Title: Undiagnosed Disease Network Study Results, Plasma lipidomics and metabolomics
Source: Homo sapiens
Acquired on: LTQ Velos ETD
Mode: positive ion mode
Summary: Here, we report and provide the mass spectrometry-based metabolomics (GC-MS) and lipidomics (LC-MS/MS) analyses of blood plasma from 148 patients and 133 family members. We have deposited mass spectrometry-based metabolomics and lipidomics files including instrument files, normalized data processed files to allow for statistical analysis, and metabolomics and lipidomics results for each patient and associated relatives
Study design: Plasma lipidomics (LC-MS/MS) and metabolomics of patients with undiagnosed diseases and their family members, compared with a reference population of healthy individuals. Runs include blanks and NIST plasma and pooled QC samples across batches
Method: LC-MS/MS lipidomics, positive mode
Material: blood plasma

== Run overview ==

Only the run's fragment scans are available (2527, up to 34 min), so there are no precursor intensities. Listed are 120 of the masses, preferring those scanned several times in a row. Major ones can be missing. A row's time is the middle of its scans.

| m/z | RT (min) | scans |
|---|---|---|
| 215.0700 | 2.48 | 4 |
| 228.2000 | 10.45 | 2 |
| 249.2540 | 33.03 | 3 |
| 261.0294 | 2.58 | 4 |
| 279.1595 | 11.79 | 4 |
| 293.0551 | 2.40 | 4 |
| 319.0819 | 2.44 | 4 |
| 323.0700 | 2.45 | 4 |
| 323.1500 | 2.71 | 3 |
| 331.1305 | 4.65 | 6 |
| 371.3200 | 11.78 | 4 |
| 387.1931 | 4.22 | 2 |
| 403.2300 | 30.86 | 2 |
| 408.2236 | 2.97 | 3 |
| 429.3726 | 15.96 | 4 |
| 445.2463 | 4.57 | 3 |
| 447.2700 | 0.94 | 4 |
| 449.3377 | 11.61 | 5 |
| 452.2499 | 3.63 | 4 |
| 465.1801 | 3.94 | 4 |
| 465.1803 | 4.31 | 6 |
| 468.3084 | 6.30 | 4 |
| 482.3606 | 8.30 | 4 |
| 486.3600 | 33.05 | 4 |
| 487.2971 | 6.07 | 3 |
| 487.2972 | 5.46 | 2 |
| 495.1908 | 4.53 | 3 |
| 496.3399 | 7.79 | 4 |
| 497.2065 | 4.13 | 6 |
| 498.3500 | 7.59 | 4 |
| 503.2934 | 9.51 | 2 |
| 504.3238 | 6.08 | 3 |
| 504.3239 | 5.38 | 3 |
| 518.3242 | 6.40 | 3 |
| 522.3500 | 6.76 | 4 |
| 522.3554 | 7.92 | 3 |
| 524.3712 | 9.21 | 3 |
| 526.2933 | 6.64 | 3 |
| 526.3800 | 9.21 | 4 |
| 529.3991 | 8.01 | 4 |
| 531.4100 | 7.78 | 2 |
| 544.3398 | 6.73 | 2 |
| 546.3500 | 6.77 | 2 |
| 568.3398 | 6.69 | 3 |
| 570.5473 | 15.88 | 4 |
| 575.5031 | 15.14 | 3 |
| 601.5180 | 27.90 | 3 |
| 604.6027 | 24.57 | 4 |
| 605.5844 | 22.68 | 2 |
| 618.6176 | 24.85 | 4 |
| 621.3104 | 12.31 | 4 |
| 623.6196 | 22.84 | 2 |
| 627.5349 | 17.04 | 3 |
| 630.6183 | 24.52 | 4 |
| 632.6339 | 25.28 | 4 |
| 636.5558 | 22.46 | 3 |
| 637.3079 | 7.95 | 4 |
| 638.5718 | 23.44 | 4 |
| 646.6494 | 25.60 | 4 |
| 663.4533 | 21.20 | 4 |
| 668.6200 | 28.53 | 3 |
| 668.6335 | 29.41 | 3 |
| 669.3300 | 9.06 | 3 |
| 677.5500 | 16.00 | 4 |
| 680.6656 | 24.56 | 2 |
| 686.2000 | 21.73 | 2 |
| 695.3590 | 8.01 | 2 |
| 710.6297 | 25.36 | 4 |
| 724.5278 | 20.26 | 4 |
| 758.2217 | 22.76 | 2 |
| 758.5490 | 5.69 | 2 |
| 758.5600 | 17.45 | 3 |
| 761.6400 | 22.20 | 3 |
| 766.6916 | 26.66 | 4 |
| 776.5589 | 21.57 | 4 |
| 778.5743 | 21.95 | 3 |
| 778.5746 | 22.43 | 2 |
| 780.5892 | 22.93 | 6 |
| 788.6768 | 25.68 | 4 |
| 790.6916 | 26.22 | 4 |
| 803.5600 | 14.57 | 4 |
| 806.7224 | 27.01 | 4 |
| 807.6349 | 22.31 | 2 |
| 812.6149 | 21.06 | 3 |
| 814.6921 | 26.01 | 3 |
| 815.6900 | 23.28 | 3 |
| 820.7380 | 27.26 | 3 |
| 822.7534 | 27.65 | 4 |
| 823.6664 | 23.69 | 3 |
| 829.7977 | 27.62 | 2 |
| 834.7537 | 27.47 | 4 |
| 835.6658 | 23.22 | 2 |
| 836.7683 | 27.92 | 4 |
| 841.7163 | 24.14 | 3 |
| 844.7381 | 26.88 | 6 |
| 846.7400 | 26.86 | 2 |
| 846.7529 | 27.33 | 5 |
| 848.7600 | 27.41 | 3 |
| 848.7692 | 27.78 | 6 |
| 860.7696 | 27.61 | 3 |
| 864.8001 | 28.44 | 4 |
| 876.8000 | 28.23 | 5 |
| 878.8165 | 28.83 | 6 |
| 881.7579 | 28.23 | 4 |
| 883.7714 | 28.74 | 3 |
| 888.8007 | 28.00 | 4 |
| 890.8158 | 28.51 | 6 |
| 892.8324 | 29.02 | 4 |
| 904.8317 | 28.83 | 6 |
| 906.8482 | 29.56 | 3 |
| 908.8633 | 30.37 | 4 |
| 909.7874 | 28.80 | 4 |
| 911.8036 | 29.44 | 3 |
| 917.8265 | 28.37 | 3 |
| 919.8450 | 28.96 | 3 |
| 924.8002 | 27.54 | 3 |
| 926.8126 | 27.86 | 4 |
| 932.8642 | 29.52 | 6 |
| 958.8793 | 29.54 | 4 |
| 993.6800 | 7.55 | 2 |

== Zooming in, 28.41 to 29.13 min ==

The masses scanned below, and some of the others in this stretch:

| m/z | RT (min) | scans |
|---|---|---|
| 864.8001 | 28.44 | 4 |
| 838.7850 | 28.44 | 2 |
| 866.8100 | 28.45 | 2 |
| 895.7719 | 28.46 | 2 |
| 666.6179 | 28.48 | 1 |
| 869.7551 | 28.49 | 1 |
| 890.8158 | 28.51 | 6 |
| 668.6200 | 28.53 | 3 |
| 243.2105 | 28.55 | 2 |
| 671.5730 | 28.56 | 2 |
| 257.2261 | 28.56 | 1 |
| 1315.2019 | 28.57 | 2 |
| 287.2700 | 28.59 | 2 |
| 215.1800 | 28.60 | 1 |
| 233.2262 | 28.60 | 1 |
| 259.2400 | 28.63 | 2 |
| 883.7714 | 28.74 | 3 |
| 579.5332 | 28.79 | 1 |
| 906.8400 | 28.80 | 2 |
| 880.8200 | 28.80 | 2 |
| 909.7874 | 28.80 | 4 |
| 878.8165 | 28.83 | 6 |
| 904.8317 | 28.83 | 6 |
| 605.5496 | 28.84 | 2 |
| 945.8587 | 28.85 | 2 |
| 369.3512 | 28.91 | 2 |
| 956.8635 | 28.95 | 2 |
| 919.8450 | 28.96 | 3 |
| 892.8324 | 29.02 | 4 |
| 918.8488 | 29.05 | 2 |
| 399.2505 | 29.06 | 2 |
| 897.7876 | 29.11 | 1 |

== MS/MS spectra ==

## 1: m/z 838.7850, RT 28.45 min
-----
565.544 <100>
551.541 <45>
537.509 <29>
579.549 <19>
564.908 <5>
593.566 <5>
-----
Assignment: Best ion formula, uncertain: C52H104NO6+. Estimated probability 0.87.
Fragment ions: m/z 551.541 C36H71O3+

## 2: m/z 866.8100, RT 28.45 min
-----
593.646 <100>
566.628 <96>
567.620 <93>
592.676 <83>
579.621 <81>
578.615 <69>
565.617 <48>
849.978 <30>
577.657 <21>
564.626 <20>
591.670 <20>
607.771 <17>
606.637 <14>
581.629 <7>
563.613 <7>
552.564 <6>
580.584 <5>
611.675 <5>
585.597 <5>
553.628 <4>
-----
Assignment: Best ion formula, uncertain: C54H106NO6+. The selected precursor is its M+2 isotope peak.

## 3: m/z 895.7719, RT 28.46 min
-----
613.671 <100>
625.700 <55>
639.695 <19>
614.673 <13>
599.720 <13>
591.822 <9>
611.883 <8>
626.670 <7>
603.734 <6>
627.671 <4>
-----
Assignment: The ion is C56H104NaO6+. This scan alone may not settle the call.

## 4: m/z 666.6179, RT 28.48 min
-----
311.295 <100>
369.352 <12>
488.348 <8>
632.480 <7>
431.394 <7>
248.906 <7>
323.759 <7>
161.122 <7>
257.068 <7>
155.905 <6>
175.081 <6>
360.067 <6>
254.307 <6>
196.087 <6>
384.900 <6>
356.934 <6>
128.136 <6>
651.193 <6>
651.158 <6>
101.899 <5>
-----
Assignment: Tentatively the lipid CE 18:2 (C45H76O2, [M+NH4]+). Estimated probability 0.56.
Fragment ions: m/z 369.352 C27H45+; m/z 311.295 C20H39O2+

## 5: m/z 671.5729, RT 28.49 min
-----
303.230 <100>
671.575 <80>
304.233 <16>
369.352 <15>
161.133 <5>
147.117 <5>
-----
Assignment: Elutes with scan 4, and together they fit one molecule, C45H76O2, as [M+NH4]+ there and [M+Na]+ here. Tentatively the lipid CE 18:2 (C45H76O2, [M+Na]+). Estimated probability 0.57.
Fragment ions: m/z 671.575 C45H76NaO2+ precursor; m/z 369.352 C27H45+; m/z 303.230 C18H32NaO2+; m/z 161.133 C12H17+; m/z 147.117 C11H15+

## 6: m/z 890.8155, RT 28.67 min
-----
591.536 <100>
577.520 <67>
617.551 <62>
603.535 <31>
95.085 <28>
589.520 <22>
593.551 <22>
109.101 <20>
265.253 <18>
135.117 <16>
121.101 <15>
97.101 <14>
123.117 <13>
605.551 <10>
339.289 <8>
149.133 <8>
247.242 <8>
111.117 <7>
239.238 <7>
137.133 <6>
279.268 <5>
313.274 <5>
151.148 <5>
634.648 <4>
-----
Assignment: Lipid: TG 53:2 (C56H104O6, [M+NH4]+).
Fragment ions: m/z 634.648 C42H84NO2+; m/z 617.551 C40H73O4+; m/z 605.551 C39H73O4+; m/z 603.535 C39H71O4+; m/z 593.551 C38H73O4+; m/z 591.536 C38H71O4+; m/z 589.520 C38H69O4+; m/z 577.520 C37H69O4+; m/z 339.289 C21H39O3+; m/z 313.274 C19H37O3+; m/z 279.268 C19H35O+; m/z 265.253 C18H33O+; m/z 247.242 C18H31+; m/z 239.238 C16H31O+; m/z 151.148 C11H19+; m/z 149.133 C11H17+; m/z 137.133 C10H17+; m/z 135.117 C10H15+; m/z 123.117 C9H15+; m/z 121.101 C9H13+; m/z 111.117 C8H15+; m/z 109.101 C8H13+; m/z 97.101 C7H13+; m/z 95.085 C7H11+

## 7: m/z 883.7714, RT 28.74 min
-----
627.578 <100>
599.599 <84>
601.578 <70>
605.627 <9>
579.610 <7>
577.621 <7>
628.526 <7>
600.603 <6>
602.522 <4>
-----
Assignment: The ion is C55H104NaO6+. Estimated probability 0.97. Class: Glycerolipids. This scan alone may not settle the call.
Fragment ions: m/z 601.578 C37H77O5+; m/z 599.599 C38H79O4+; m/z 579.610 C39H79O2+

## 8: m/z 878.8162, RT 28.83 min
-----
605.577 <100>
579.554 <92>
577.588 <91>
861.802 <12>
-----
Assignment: Best ion formula, uncertain: C55H108NO6+. This scan alone may not settle the call.

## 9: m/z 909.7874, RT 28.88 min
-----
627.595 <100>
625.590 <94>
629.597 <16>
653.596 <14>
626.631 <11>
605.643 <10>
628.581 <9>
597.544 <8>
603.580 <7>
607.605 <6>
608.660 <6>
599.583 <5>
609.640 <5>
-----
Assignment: Likely formula C57H106O6 ([M+Na]+, ion C57H106NaO6+). Estimated probability 0.89. Class: Glycerolipids. This scan alone may not settle the call.
Fragment ions: m/z 627.595 C39H79O5+; m/z 607.605 C40H79O3+; m/z 597.544 C37H73O5+

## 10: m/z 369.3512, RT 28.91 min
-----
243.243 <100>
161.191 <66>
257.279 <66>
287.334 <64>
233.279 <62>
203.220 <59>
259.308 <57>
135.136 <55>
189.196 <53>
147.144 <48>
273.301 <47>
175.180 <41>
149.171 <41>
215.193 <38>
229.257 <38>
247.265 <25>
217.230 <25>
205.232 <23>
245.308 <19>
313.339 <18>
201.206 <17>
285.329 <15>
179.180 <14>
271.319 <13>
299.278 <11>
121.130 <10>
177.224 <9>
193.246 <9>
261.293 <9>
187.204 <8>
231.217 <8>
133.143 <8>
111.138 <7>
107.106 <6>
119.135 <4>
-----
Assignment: Best ion formula, uncertain: C27H45+. This scan alone may not settle the call. Some main peaks are unassigned, so the spectrum may be mixed.

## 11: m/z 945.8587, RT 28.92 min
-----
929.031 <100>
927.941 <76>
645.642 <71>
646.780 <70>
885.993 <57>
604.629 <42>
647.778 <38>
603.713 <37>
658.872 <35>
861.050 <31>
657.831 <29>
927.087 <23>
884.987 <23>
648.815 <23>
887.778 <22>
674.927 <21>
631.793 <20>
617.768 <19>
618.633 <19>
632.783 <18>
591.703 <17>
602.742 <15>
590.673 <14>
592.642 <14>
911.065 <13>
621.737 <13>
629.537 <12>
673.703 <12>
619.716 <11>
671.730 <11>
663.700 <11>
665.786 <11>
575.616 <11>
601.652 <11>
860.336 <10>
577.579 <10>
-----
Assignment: The ion is C59H113N2O6+. Another ion of the same compound would help confirm this.

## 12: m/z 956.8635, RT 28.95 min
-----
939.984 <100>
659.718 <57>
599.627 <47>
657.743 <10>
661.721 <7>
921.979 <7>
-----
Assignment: Best ion formula, uncertain: C61H114NO6+. Some main peaks are unassigned, so the spectrum may be mixed.

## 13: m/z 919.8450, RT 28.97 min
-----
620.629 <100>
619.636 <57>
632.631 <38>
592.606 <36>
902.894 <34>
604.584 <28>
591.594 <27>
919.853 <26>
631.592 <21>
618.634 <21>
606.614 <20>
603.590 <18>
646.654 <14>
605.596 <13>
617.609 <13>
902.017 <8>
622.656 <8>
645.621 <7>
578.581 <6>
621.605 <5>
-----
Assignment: Best ion formula, uncertain: C57H111N2O6+. Another ion of the same compound would help confirm this.

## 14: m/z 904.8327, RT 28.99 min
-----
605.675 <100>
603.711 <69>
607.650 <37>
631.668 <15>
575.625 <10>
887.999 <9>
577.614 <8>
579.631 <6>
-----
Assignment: Elutes with scan 9, and together they fit one molecule, C57H106O6, as [M+Na]+ there and [M+NH4]+ here. That would make the ion C57H110NO6+.

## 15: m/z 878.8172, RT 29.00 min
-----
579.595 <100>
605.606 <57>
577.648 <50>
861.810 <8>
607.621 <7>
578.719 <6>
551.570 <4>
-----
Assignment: Best ion formula, uncertain: C55H108NO6+.

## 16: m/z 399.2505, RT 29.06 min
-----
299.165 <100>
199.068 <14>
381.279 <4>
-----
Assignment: The ion is C18H40O7P+. This scan alone may not settle the call. Some main peaks are unassigned, so the spectrum may be mixed.

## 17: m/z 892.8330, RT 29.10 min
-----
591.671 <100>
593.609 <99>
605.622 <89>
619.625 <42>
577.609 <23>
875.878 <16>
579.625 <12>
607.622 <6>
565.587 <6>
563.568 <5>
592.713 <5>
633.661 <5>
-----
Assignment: Best ion formula, uncertain: C56H110NO6+. This scan alone may not settle the call. Estimated probability 0.78.
Fragment ions: m/z 605.622 C41H81O2+

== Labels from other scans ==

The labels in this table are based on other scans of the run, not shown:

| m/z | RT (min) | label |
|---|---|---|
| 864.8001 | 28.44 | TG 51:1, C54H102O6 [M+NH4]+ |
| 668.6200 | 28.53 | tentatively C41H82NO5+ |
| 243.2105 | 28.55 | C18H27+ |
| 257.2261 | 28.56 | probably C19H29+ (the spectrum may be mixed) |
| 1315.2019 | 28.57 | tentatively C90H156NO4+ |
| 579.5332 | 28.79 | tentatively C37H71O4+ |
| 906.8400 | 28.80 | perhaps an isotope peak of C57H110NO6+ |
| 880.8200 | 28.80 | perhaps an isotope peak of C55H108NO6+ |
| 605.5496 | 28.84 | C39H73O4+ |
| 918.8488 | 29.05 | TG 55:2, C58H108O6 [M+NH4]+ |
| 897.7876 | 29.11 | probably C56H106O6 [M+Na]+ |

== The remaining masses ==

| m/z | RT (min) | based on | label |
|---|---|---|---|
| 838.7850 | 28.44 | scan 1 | tentatively C52H104NO6+ |
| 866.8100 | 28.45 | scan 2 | perhaps an isotope peak of C54H106NO6+ |
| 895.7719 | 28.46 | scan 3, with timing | probably [M+Na]+ of the molecule that gives 890.8158 (TG 53:2) |
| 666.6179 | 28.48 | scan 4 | tentatively CE 18:2, C45H76O2 [M+NH4]+ |
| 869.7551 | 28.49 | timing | probably [M+Na]+ of the molecule that gives 864.8001 (TG 51:1) |
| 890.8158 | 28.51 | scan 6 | TG 53:2, C56H104O6 [M+NH4]+ |
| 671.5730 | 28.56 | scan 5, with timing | probably [M+Na]+ of the molecule that gives 666.6179 (tentatively CE 18:2) |
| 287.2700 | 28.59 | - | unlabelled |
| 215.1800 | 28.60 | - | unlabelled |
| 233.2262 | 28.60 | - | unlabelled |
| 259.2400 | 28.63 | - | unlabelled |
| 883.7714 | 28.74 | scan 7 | probably C55H104NaO6+ |
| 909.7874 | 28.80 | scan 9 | probably C57H106O6 [M+Na]+ |
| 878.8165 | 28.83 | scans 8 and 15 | tentatively C55H108NO6+ |
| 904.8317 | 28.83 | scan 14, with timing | probably [M+NH4]+ of the molecule that gives 909.7874 (C57H106O6) |
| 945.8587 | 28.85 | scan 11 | probably C59H113N2O6+ |
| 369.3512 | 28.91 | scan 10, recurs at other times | tentatively C27H45+ (the spectrum may be mixed) (perhaps background, or a peak's tail) |
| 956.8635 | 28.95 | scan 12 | tentatively C61H114NO6+ (the spectrum may be mixed) |
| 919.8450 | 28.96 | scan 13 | tentatively C57H111N2O6+ |
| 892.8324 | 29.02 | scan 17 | tentatively C56H110NO6+ |
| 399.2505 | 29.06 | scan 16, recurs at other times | probably C18H40O7P+ (the spectrum may be mixed) (perhaps background, or a peak's tail) |

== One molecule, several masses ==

- At 28.44 min, 2 masses probably come from one molecule, TG 51:1 (C54H102O6): 864.8001 [M+NH4]+ and 869.7551 [M+Na]+.
- At 28.48 min, 2 masses probably come from one molecule, tentatively CE 18:2 (C45H76O2): 666.6179 [M+NH4]+ and 671.5730 [M+Na]+.
- At 28.51 min, 2 masses probably come from one molecule, TG 53:2 (C56H104O6): 890.8158 [M+NH4]+ and 895.7719 [M+Na]+.
- At 28.80 min, 2 masses probably come from one molecule, C57H106O6: 909.7874 [M+Na]+ and 904.8317 [M+NH4]+.